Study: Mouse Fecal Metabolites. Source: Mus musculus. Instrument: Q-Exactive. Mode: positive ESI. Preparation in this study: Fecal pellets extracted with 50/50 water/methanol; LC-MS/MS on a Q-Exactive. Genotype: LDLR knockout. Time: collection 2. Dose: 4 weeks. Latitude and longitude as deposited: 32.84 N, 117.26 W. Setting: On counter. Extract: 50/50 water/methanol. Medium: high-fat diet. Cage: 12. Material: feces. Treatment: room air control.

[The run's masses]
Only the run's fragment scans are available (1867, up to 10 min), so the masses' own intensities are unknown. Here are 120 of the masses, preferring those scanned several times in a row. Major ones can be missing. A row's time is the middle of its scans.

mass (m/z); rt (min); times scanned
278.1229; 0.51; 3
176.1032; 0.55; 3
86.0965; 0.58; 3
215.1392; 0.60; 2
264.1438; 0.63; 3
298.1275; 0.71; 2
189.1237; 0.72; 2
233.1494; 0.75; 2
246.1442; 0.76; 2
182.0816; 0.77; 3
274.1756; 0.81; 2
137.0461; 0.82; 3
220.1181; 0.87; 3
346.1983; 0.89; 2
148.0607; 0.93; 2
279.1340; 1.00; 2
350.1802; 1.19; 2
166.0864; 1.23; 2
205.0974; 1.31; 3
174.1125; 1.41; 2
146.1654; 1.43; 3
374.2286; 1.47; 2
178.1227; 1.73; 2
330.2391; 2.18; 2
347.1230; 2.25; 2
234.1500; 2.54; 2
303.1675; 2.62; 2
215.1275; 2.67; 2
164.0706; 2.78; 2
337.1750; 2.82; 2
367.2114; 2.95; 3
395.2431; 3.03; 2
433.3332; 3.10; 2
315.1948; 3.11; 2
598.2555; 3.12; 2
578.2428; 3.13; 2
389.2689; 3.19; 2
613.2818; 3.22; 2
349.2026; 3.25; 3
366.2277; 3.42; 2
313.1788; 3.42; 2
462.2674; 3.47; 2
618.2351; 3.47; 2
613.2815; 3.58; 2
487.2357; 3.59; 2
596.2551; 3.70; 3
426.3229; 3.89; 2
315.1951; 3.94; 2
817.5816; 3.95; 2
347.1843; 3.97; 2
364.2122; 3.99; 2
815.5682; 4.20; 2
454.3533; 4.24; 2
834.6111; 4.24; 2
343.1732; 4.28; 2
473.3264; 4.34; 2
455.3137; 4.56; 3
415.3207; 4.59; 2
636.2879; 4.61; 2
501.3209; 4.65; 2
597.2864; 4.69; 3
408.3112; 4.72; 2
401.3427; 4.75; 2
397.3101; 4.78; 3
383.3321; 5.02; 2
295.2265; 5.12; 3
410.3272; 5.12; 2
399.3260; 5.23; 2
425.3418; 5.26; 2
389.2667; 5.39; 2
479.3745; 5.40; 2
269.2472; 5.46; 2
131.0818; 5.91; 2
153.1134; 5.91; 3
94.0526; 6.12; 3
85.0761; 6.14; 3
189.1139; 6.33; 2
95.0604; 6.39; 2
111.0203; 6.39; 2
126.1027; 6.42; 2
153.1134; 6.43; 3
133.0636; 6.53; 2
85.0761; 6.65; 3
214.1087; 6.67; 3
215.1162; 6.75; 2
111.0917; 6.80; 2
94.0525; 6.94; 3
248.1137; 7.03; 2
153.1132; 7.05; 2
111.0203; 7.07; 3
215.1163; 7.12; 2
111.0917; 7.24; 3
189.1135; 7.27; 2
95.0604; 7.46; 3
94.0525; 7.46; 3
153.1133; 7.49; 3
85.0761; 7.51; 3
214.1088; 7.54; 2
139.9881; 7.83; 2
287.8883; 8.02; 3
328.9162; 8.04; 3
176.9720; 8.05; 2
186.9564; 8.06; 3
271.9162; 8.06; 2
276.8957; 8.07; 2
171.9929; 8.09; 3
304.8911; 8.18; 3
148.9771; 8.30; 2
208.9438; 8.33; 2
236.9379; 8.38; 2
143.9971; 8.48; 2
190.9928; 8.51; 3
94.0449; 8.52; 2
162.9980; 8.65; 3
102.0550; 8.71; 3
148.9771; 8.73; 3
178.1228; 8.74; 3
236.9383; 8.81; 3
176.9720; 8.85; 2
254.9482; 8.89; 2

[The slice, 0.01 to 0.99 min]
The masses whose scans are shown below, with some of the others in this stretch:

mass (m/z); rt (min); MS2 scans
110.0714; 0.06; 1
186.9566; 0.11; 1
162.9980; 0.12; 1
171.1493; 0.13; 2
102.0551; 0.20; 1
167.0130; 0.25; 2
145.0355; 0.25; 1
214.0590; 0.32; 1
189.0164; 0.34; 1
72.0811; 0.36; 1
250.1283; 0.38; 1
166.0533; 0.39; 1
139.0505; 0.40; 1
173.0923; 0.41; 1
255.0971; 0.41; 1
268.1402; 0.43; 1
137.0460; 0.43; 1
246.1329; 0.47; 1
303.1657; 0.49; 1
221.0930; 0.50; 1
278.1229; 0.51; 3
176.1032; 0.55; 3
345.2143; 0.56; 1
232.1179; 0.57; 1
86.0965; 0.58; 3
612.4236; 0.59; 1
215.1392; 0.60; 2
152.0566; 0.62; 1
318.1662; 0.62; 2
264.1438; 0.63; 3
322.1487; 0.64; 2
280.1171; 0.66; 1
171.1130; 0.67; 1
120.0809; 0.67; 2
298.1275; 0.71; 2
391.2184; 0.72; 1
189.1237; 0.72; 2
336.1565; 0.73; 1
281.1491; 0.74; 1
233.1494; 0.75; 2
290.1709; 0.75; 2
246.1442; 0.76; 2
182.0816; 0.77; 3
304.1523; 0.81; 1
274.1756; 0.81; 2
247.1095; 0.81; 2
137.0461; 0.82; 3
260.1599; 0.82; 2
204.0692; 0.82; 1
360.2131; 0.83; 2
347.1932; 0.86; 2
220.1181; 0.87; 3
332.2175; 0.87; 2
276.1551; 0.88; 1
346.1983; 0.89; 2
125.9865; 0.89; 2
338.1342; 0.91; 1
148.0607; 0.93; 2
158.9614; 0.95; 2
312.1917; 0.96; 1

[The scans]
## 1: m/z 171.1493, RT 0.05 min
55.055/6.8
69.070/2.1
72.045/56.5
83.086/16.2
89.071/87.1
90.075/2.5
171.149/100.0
C9H19N2O+; most likely C9H18N2O as [M+H]+. No structure assigned.
Possible structures for C9H18N2O [M+H]+ (probability): 14% 3-Cyclohexyl-1,1-dimethylurea, CN(C)C(=O)NC1CCCCC1 | 86% other
Peak formulas, by exact mass: 55.055 C4H7+ (loss of C5H12N2O) | 72.045 C3H6NO+ (loss of C6H13N) | 83.086 C6H11+ (loss of C3H8N2O) | 89.071 C3H9N2O+ (loss of C6H10) | 171.149 precursor

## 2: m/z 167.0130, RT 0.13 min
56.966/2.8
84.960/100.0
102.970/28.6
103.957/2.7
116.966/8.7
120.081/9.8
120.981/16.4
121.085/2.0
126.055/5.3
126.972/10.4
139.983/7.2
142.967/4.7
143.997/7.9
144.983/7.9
Likely inorganic or metal-containing ion.

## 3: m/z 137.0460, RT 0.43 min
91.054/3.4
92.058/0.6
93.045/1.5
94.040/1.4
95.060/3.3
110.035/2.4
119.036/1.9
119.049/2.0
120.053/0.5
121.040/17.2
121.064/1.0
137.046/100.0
C5H5N4O+; most likely C5H4N4O as [M+H]+. No structure assigned.

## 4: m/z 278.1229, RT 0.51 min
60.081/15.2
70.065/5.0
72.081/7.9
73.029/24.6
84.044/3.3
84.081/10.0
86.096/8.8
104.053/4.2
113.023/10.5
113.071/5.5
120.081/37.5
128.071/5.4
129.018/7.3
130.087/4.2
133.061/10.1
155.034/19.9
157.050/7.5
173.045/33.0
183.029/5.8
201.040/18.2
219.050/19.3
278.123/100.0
Best ion formula, uncertain: C11H20NO7+.
Peak formulas, by exact mass: 60.081 C3H10N+ | 70.065 C4H8N+ | 72.081 C4H10N+ | 73.029 C3H5O2+ | 84.044 C4H6NO+ (loss of C7H14O6) | 84.081 C5H10N+ (loss of C6H10O7) | 86.096 C5H12N+ (loss of C6H8O7) | 113.023 C5H5O3+ (loss of C6H15NO4) | 120.081 C8H10N+ | 128.071 C6H10NO2+ (loss of C5H10O5) | 129.018 C5H5O4+ (loss of C6H15NO3) | 130.087 C6H12NO2+ (loss of C5H8O5) | 157.050 C7H9O4+ (loss of C4H11NO3) | 173.045 C7H9O5+ (loss of C4H11NO2) | 183.029 C8H7O5+ | 201.040 C8H9O6+ | 219.050 C8H11O7+ (loss of C3H9N) | 278.123 precursor

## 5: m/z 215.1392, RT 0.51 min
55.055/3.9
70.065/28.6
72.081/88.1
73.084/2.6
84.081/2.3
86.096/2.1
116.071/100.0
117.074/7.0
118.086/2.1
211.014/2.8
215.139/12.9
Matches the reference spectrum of Valylproline. Formula C10H18N2O3, ion [M+H]+, structure CC(C)C(N)C(=O)N1CCCC1C(=O)O. Belongs to Organic acids and derivatives / Carboxylic acids and derivatives.
Peak formulas, by exact mass: 55.055 C4H7+ (loss of C6H12N2O3) | 70.065 C4H8N+ pyrrolinium (proline/pyrrolidine immonium) | 72.081 C4H10N+ valine immonium | 84.081 C5H10N+ (loss of C5H9NO3) | 86.096 C5H12N+ (loss of C5H7NO3) | 116.071 C5H10NO2+ (loss of C5H9NO) | 118.086 C5H12NO2+ (loss of C5H7NO) | 215.139 precursor

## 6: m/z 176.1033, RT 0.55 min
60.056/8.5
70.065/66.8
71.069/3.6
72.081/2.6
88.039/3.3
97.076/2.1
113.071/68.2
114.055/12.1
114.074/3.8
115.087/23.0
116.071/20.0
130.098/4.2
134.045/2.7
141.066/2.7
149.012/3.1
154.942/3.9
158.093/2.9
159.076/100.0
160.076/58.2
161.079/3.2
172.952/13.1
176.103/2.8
[M+H]+, C6H13N3O3, NC(=O)NCCCC(N)C(=O)O, Citrulline [level 2]. Belongs to Carboxylic acids and derivatives.
Peak formulas, by exact mass: 70.065 C4H8N+ (loss of C2H6N2O3) | 97.076 C5H9N2+ (loss of CH5NO3) | 113.071 C5H9N2O+ (loss of CH5NO2) | 114.055 C5H8NO2+ (loss of CH6N2O) | 115.087 C5H11N2O+ (loss of CH3NO2) | 116.071 C5H10NO2+ (loss of CH4N2O) | 130.098 C5H12N3O+ (loss of CH2O2) | 141.066 C6H9N2O2+ (loss of H2O + NH3) | 159.076 C6H11N2O3+ (loss of NH3) | 176.103 precursor

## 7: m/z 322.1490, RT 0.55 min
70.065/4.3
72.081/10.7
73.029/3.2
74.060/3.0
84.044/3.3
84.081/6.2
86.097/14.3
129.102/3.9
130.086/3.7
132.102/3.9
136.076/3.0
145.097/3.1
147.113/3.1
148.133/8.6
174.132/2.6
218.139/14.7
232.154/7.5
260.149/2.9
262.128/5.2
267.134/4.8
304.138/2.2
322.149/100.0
Best ion formula, uncertain: C13H24NO8+.
Peak formulas, by exact mass: 70.065 C4H8N+ | 72.081 C4H10N+ | 73.029 C3H5O2+ | 74.060 C3H8NO+ | 84.044 C4H6NO+ | 84.081 C5H10N+ | 86.097 C5H12N+ | 130.086 C6H12NO2+ (loss of C7H12O6) | 132.102 C6H14NO2+ (loss of C7H10O6) | 136.076 C8H10NO+ | 148.133 C7H18NO2+ (loss of C6H6O6) | 218.139 C10H20NO4+ (loss of C3H4O4) | 232.154 C11H22NO4+ (loss of C2H2O4) | 260.149 C12H22NO5+ (loss of CH2O3) | 262.128 C11H20NO6+ (loss of C2H4O2) | 304.138 C13H22NO7+ (loss of H2O) | 322.149 precursor

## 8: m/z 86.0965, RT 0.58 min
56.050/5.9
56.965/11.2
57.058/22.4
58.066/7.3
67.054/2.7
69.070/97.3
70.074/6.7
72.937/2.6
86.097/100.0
C5H12N+; most likely C5H11N as [M+H]+. No structure assigned.
Peak formulas, by exact mass: 56.050 C3H6N+ (loss of C2H6) | 58.066 C3H8N+ (loss of C2H4) | 69.070 C5H9+ (loss of NH3) | 86.097 precursor

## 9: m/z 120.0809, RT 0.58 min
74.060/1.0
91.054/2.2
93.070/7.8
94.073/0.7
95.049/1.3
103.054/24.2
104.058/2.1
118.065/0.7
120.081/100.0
Ion formula C8H10N+; adduct and structure open.
Peak formulas, by exact mass: 91.054 C7H7+ (loss of CH3N) | 93.070 C7H9+ (loss of HCN) | 103.054 C8H7+ (loss of NH3) | 120.081 precursor

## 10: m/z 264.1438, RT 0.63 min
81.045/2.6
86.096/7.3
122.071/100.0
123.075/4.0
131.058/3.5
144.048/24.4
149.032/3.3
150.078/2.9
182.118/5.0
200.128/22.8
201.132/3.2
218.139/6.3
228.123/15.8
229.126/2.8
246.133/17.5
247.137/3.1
Best ion formula, uncertain: C11H22NO6+.

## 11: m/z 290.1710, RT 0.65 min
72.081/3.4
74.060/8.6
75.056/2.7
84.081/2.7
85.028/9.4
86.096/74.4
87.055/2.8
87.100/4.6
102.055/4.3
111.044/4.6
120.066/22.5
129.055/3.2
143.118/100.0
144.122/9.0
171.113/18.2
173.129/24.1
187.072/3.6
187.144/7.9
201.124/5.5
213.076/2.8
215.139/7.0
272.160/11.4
C12H24N3O5+; most likely C12H23N3O5 as [M+H]+. No structure assigned. Class: Carboxylic acids and derivatives.
Possible structures for C12H23N3O5 [M+H]+ (probability): 8% Leu-Ser-Ala, CC(C)CC(N)C(=O)NC(CO)C(=O)NC(C)C(=O)O | 7% Ser-Leu-Ala, CC(C)CC(NC(=O)C(N)CO)C(=O)NC(C)C(=O)O | 6% Gly-Leu-Thr, CC(C)CC(NC(=O)CN)C(=O)NC(C(=O)O)C(C)O | 79% other
Peak formulas, by exact mass: 74.060 C3H8NO+ | 85.028 C4H5O2+ | 86.096 C5H12N+ | 102.055 C4H8NO2+ (loss of C8H16N2O3) | 111.044 C6H7O2+ (loss of C6H17N3O3) | 120.066 C4H10NO3+ (loss of C8H14N2O2) | 143.118 C7H15N2O+ (loss of C5H9NO4) | 171.113 C8H15N2O2+ (loss of C4H9NO3) | 173.129 C8H17N2O2+ (loss of C4H7NO3) | 187.144 C9H19N2O2+ (loss of C3H5NO3) | 201.124 C9H17N2O3+ (loss of C3H7NO2) | 215.139 C10H19N2O3+ (loss of C2H5NO2) | 272.160 C12H22N3O4+ (loss of H2O)

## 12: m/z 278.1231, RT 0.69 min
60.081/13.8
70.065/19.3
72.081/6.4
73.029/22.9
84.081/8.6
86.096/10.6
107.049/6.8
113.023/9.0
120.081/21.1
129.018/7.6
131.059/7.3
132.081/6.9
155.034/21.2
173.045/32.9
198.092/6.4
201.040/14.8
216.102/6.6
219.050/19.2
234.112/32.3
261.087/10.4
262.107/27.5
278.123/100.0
Best ion formula, uncertain: C11H20NO7+.
Possible structures (probability): 17% C[N+](C)(C)CCOC(=O)C(O)(CC(=O)O)CC(=O)O as [M]+ | 8% C[N+](C)(C)CCOC(=O)CC(O)(CC(=O)O)C(=O)O as [M+H]+ | 75% other
Peak formulas, by exact mass: 60.081 C3H10N+ | 70.065 C4H8N+ | 72.081 C4H10N+ | 73.029 C3H5O2+ | 84.081 C5H10N+ (loss of C6H10O7) | 86.096 C5H12N+ (loss of C6H8O7) | 107.049 C7H7O+ | 113.023 C5H5O3+ (loss of C6H15NO4) | 120.081 C8H10N+ | 129.018 C5H5O4+ (loss of C6H15NO3) | 132.081 C9H10N+ | 173.045 C7H9O5+ (loss of C4H11NO2) | 201.040 C8H9O6+ | 219.050 C8H11O7+ (loss of C3H9N) | 278.123 precursor

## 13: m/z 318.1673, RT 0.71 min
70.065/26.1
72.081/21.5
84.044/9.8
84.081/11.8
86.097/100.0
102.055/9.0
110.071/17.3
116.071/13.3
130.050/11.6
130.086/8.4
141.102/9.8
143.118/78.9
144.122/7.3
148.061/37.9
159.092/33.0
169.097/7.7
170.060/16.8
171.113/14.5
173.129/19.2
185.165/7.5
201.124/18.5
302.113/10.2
C13H24N3O6+; most likely C13H23N3O6 as [M+H]+. No structure assigned. This scan alone may not settle the call.
Peak formulas, by exact mass: 70.065 C4H8N+ | 72.081 C4H10N+ | 84.044 C4H6NO+ | 84.081 C5H10N+ | 86.097 C5H12N+ | 102.055 C4H8NO2+ | 110.071 C5H8N3+ | 116.071 C5H10NO2+ | 130.050 C5H8NO3+ (loss of C8H16N2O3) | 130.086 C6H12NO2+ (loss of C7H12N2O4) | 141.102 C7H13N2O+ (loss of C6H11NO5) | 143.118 C7H15N2O+ (loss of C6H9NO5) | 148.061 C5H10NO4+ (loss of C8H14N2O2) | 159.092 C10H11N2+ | 169.097 C8H13N2O2+ (loss of C5H11NO4) | 170.060 C11H8NO+ | 171.113 C8H15N2O2+ (loss of C5H9NO4) | 173.129 C8H17N2O2+ (loss of C5H7NO4) | 185.165 C10H21N2O+ (loss of C3H3NO5) | 201.124 C9H17N2O3+ (loss of C4H7NO3)

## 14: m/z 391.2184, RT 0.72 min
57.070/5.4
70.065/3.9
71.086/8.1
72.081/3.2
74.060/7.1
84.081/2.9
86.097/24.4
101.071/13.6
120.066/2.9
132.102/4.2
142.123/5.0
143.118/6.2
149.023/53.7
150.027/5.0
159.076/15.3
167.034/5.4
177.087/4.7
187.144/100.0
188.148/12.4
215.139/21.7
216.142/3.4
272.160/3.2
C16H31N4O7+; most likely C16H30N4O7 as [M+H]+. No structure assigned. Class: Polypeptides.
Peak formulas, by exact mass: 57.070 C4H9+ | 71.086 C5H11+ | 74.060 C3H8NO+ | 86.097 C5H12N+ | 101.071 C4H9N2O+ | 132.102 C6H14NO2+ | 142.123 C8H16NO+ | 143.118 C7H15N2O+ | 149.023 C8H5O3+ | 159.076 C6H11N2O3+ | 167.034 C8H7O4+ | 177.087 C6H13N2O4+ | 187.144 C9H19N2O2+ | 215.139 C10H19N2O3+ (loss of C6H12N2O4)

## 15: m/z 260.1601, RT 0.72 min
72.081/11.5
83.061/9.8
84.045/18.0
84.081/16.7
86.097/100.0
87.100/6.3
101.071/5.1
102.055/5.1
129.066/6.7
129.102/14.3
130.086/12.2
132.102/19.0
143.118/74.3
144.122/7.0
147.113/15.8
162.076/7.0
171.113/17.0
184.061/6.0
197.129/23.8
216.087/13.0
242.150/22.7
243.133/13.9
C11H22N3O4+; most likely C11H21N3O4 as [M+H]+. No structure assigned.
Possible structures for C11H21N3O4 [M+H]+ (probability): 13% Gln-Ile, CCC(C)C(NC(=O)C(N)CCC(N)=O)C(=O)O | 4% Gln-Leu, CC(C)CC(NC(=O)C(N)CCC(N)=O)C(=O)O | 83% other
Peak formulas, by exact mass: 72.081 C4H10N+ (loss of C7H12N2O4) | 83.061 C4H7N2+ (loss of C7H15NO4) | 84.045 C4H6NO+ (loss of C7H16N2O3) | 84.081 C5H10N+ (loss of C6H12N2O4) | 86.097 C5H12N+ (loss of C6H10N2O4) | 101.071 C4H9N2O+ (loss of C7H13NO3) | 102.055 C4H8NO2+ (loss of C7H14N2O2) | 129.066 C5H9N2O2+ (loss of C6H13NO2) | 129.102 C6H13N2O+ (loss of C5H9NO3) | 130.086 C6H12NO2+ (loss of C5H10N2O2) | 132.102 C6H14NO2+ (loss of C5H8N2O2) | 143.118 C7H15N2O+ (loss of C4H7NO3) | 147.113 C6H15N2O2+ (loss of C5H7NO2) | 162.076 C6H12NO4+ (loss of C5H10N2) | 171.113 C8H15N2O2+ (loss of C3H7NO2) | 197.129 C10H17N2O2+ (loss of CH5NO2) | 242.150 C11H20N3O3+ (loss of H2O) | 243.133 C11H19N2O4+ (loss of NH3)

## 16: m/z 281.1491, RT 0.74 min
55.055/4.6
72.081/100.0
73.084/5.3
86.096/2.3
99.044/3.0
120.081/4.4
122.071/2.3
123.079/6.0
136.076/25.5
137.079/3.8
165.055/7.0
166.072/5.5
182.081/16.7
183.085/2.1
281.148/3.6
C14H21N2O4+; most likely C14H20N2O4 as [M+H]+. No structure assigned. Class: Carboxylic acids and derivatives.
Possible structures for C14H20N2O4 [M+H]+ (probability): 24% Val-Tyr, CC(C)C(N)C(=O)NC(Cc1ccc(O)cc1)C(=O)O | 76% other
Peak formulas, by exact mass: 55.055 C4H7+ | 72.081 C4H10N+ | 120.081 C8H10N+ (loss of C6H11NO4) | 136.076 C8H10NO+ (loss of C6H11NO3) | 165.055 C9H9O3+ (loss of C5H12N2O) | 182.081 C9H12NO3+ (loss of C5H9NO) | 281.148 precursor

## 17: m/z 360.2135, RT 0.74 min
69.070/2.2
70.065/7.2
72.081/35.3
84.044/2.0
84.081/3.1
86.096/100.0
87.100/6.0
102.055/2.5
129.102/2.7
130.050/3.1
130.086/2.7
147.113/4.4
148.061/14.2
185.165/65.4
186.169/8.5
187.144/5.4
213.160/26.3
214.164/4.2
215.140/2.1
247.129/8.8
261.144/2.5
Tentatively Leu-Val-Glu, CC(C)CC(N)C(=O)NC(C(=O)NC(CCC(=O)O)C(=O)O)C(C)C or a related isomer (C16H29N3O6, [M+H]+). Class: Polypeptides.
Possible structures for C16H29N3O6 [M+H]+ (probability): 8% Leu-Val-Glu, CC(C)CC(N)C(=O)NC(C(=O)NC(CCC(=O)O)C(=O)O)C(C)C | 6% Val-Leu-Glu, CC(C)CC(NC(=O)C(N)C(C)C)C(=O)NC(CCC(=O)O)C(=O)O | 86% other
Peak formulas, by exact mass: 70.065 C4H8N+ | 72.081 C4H10N+ | 86.096 C5H12N+ | 147.113 C6H15N2O2+ | 148.061 C5H10NO4+ | 185.165 C10H21N2O+ (loss of C6H9NO5) | 187.144 C9H19N2O2+ (loss of C7H11NO4) | 213.160 C11H21N2O2+ (loss of C5H9NO4) | 247.129 C10H19N2O5+ (loss of C6H11NO)

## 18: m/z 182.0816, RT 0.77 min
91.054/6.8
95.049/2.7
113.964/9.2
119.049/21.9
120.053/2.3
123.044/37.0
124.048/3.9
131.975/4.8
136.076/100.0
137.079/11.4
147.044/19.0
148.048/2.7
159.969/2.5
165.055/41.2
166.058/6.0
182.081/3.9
Putatively Tyrosine (C9H11NO3, [M+H]+): NC(Cc1ccc(O)cc1)C(=O)O.
Peak formulas, by exact mass: 91.054 C7H7+ (loss of C2H5NO3) | 95.049 C6H7O+ (loss of C3H5NO2) | 119.049 C8H7O+ (loss of CH5NO2) | 123.044 C7H7O2+ (loss of C2H5NO) | 136.076 C8H10NO+ (loss of CH2O2) | 147.044 C9H7O2+ (loss of H2O + NH3) | 165.055 C9H9O3+ (loss of NH3) | 182.081 precursor

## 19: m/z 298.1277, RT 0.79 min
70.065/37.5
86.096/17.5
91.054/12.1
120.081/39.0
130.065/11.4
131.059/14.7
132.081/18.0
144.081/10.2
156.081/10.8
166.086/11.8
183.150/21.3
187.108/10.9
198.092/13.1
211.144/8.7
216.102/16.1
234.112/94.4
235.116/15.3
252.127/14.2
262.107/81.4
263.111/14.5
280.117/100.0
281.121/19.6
C14H20NO6+; most likely C14H19NO6 as [M+H]+. No structure assigned. Class: Carboxylic acids and derivatives.
Possible structures for C14H19NO6 [M+H]+ (probability): 24% O=C(O)C(Cc1ccccc1)NCC1(O)OCC(O)C1O | 19% O=C(O)C(Cc1ccccc1)NCC(=O)C(O)C(O)CO | 57% other
Peak formulas, by exact mass: 70.065 C4H8N+ | 86.096 C5H12N+ | 91.054 C7H7+ | 120.081 C8H10N+ (loss of C6H10O6) | 130.065 C9H8N+ (loss of C5H12O6) | 132.081 C9H10N+ (loss of C5H10O6) | 144.081 C10H10N+ (loss of C4H10O6) | 156.081 C11H10N+ | 166.086 C9H12NO2+ (loss of C5H8O4) | 198.092 C13H12NO+ | 216.102 C13H14NO2+ | 234.112 C13H16NO3+ (loss of CH2O2 + H2O) | 262.107 C14H16NO4+ (loss of 2 H2O) | 280.117 C14H18NO5+ (loss of H2O)

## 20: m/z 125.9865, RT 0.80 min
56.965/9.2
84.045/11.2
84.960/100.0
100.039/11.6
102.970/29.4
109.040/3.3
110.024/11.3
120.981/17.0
Reads as calcium adduct ion (CaC3H4NO2+).

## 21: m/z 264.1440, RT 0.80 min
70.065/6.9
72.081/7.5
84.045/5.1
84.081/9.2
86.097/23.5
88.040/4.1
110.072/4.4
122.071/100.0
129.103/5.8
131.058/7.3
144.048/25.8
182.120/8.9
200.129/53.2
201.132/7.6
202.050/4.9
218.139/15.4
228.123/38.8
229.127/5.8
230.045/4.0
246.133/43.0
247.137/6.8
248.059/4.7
Best ion formula, uncertain: C11H22NO6+.
Peak formulas, by exact mass: 70.065 C4H8N+ (loss of C7H14O6) | 72.081 C4H10N+ (loss of C7H12O6) | 84.045 C4H6NO+ (loss of C7H16O5) | 84.081 C5H10N+ (loss of C6H12O6) | 86.097 C5H12N+ (loss of C6H10O6) | 88.040 C3H6NO2+ (loss of C8H16O4) | 200.129 C10H18NO3+ (loss of CH2O2 + H2O) | 218.139 C10H20NO4+ (loss of CH2O2) | 228.123 C11H18NO4+ (loss of 2 H2O) | 246.133 C11H20NO5+ (loss of H2O)

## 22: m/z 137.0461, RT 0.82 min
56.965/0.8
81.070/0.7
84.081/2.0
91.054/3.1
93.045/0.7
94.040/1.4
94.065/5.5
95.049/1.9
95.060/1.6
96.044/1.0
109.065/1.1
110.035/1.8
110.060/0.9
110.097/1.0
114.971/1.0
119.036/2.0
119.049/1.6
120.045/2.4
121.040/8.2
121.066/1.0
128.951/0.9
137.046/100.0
C5H5N4O+; most likely C5H4N4O as [M+H]+. No structure assigned.

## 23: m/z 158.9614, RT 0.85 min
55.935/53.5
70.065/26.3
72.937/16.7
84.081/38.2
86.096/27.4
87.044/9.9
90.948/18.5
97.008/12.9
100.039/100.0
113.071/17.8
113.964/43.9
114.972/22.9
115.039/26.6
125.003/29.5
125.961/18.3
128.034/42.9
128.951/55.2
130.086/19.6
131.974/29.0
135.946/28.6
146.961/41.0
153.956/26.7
Likely salt cluster ion.

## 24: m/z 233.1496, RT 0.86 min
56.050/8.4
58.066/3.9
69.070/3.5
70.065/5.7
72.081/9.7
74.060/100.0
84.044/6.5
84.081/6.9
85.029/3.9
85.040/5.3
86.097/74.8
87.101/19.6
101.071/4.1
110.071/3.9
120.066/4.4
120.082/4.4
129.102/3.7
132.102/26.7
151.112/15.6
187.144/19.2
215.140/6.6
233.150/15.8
C10H21N2O4+; most likely C10H20N2O4 as [M+H]+. No structure assigned. Class: Carboxylic acids and derivatives.
Peak formulas, by exact mass: 56.050 C3H6N+ (loss of C7H15NO4) | 70.065 C4H8N+ (loss of C6H13NO4) | 72.081 C4H10N+ (loss of C6H11NO4) | 74.060 C3H8NO+ (loss of C7H13NO3) | 84.044 C4H6NO+ (loss of C6H15NO3) | 84.081 C5H10N+ (loss of C5H11NO4) | 85.040 C3H5N2O+ (loss of C7H16O3) | 86.097 C5H12N+ (loss of C5H9NO4) | 101.071 C4H9N2O+ (loss of C6H12O3) | 120.066 C4H10NO3+ (loss of C6H11NO) | 132.102 C6H14NO2+ (loss of C4H7NO2) | 187.144 C9H19N2O2+ (loss of CH2O2) | 215.140 C10H19N2O3+ (loss of H2O) | 233.150 precursor

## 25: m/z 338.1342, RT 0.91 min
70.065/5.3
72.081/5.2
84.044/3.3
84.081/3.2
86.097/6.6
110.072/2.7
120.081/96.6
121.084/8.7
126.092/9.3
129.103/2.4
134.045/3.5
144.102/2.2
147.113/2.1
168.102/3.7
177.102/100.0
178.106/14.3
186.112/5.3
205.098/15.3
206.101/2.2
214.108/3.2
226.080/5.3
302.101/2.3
C15H20N3O6+; most likely C15H19N3O6 as [M+H]+. No structure assigned.
Possible structures for C15H19N3O6 [M+H]+ (probability): 49% Gly-Phe-Asp, NCC(=O)NC(Cc1ccccc1)C(=O)NC(CC(=O)O)C(=O)O | 51% other
Peak formulas, by exact mass: 70.065 C4H8N+ | 72.081 C4H10N+ | 86.097 C5H12N+ | 120.081 C8H10N+ | 126.092 C7H12NO+ | 177.102 C10H13N2O+ (loss of C5H7NO5) | 186.112 C9H16NO3+ (loss of C6H4N2O3) | 205.098 C11H13N2O2+ (loss of C4H7NO4)

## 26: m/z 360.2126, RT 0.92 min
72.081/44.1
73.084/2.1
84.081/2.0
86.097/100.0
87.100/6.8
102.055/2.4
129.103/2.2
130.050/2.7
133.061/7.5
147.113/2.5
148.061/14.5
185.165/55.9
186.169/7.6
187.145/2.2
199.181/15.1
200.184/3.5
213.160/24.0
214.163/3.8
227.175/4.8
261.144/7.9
Tentatively Leu-Val-Glu, CC(C)CC(N)C(=O)NC(C(=O)NC(CCC(=O)O)C(=O)O)C(C)C or a related isomer (C16H29N3O6, [M+H]+). Class: Polypeptides.
Possible structures for C16H29N3O6 [M+H]+ (probability): 8% Leu-Val-Glu, CC(C)CC(N)C(=O)NC(C(=O)NC(CCC(=O)O)C(=O)O)C(C)C | 6% Val-Leu-Glu, CC(C)CC(NC(=O)C(N)C(C)C)C(=O)NC(CCC(=O)O)C(=O)O | 86% other
Peak formulas, by exact mass: 72.081 C4H10N+ | 86.097 C5H12N+ | 133.061 C4H9N2O3+ | 148.061 C5H10NO4+ | 185.165 C10H21N2O+ (loss of C6H9NO5) | 199.181 C11H23N2O+ (loss of C5H7NO5) | 213.160 C11H21N2O2+ (loss of C5H9NO4) | 227.175 C12H23N2O2+ (loss of C4H7NO4) | 261.144 C11H21N2O5+ (loss of C5H9NO)

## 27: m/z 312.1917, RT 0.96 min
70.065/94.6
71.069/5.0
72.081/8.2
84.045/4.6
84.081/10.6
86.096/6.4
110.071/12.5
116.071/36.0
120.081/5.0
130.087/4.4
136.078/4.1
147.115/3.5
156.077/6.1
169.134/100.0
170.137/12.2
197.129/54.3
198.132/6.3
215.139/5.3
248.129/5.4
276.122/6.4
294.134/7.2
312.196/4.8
C15H26N3O4+; most likely C15H25N3O4 as [M+H]+. No structure assigned.
Peak formulas, by exact mass: 70.065 C4H8N+ | 72.081 C4H10N+ | 84.045 C4H6NO+ | 84.081 C5H10N+ | 86.096 C5H12N+ | 110.071 C5H8N3+ | 116.071 C5H10NO2+ (loss of C10H16N2O2) | 120.081 C8H10N+ (loss of C7H16N2O4) | 130.087 C6H12NO2+ (loss of C9H14N2O2) | 156.077 C6H10N3O2+ (loss of C9H16O2) | 169.134 C9H17N2O+ (loss of C6H9NO3) | 197.129 C10H17N2O2+ (loss of C5H9NO2) | 215.139 C10H19N2O3+ (loss of C5H7NO) | 248.129 C14H18NO3+

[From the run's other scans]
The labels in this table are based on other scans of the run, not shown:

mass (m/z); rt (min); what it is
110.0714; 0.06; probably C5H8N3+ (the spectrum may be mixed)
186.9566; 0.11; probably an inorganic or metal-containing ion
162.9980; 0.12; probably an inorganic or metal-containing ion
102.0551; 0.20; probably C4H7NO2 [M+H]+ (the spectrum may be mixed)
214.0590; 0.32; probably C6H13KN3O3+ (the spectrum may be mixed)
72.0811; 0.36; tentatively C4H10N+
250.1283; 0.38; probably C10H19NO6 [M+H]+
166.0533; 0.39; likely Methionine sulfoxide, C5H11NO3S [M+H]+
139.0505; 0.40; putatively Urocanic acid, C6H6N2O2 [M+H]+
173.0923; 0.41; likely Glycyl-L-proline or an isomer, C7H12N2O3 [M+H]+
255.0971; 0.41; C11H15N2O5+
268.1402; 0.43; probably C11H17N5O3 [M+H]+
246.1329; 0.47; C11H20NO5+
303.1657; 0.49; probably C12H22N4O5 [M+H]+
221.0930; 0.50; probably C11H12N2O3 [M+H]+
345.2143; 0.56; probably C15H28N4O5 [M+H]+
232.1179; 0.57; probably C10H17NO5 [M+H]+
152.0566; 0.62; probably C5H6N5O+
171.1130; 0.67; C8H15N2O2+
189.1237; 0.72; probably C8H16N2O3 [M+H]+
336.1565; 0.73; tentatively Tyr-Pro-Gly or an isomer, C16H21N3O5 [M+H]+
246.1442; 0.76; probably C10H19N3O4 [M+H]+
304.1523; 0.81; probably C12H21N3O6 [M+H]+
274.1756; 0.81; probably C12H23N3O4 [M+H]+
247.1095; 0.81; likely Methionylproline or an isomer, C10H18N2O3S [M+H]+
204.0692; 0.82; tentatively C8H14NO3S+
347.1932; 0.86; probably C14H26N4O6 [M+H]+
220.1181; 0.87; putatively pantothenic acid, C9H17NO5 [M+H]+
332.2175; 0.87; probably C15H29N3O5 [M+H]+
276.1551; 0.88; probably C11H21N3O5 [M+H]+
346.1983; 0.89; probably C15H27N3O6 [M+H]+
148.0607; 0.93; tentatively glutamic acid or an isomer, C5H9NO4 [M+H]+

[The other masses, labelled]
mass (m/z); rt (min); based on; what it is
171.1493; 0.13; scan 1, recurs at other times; probably C9H18N2O [M+H]+ (perhaps background, or a peak's tail)
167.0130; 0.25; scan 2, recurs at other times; probably an inorganic or metal-containing ion (perhaps background, or a peak's tail)
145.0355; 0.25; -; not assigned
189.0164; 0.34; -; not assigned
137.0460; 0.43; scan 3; probably C5H4N4O [M+H]+
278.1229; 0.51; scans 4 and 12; tentatively C11H20NO7+
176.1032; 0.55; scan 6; putatively Citrulline, C6H13N3O3 [M+H]+
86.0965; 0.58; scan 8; probably C5H11N [M+H]+
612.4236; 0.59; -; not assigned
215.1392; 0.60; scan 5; putatively Valylproline, C10H18N2O3 [M+H]+
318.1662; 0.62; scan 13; probably C13H23N3O6 [M+H]+
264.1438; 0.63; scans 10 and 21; tentatively C11H22NO6+
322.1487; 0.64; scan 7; tentatively C13H24NO8+
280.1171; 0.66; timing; probably [M+H-H2O]+ of the molecule that gives 298.1275 (C14H19NO6)
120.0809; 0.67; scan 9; C8H10N+
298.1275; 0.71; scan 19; probably C14H19NO6 [M+H]+
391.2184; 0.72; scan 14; probably C16H30N4O7 [M+H]+
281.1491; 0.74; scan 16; probably C14H20N2O4 [M+H]+
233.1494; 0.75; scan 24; probably C10H20N2O4 [M+H]+
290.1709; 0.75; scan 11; probably C12H23N3O5 [M+H]+
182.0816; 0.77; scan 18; putatively Tyrosine, C9H11NO3 [M+H]+
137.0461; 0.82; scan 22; probably C5H4N4O [M+H]+
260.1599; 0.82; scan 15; probably C11H21N3O4 [M+H]+
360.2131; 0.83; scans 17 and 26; tentatively Leu-Val-Glu or an isomer, C16H29N3O6 [M+H]+
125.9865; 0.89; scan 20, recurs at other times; probably a calcium adduct ion (perhaps background, or a peak's tail)
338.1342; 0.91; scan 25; probably C15H19N3O6 [M+H]+
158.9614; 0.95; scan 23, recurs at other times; probably a salt cluster ion (perhaps background, or a peak's tail)
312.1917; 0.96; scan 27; probably C15H25N3O4 [M+H]+

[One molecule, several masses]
- At 0.71 min, 2 masses probably come from one molecule, C14H19NO6: 298.1275 [M+H]+ and 280.1171 [M+H-H2O]+.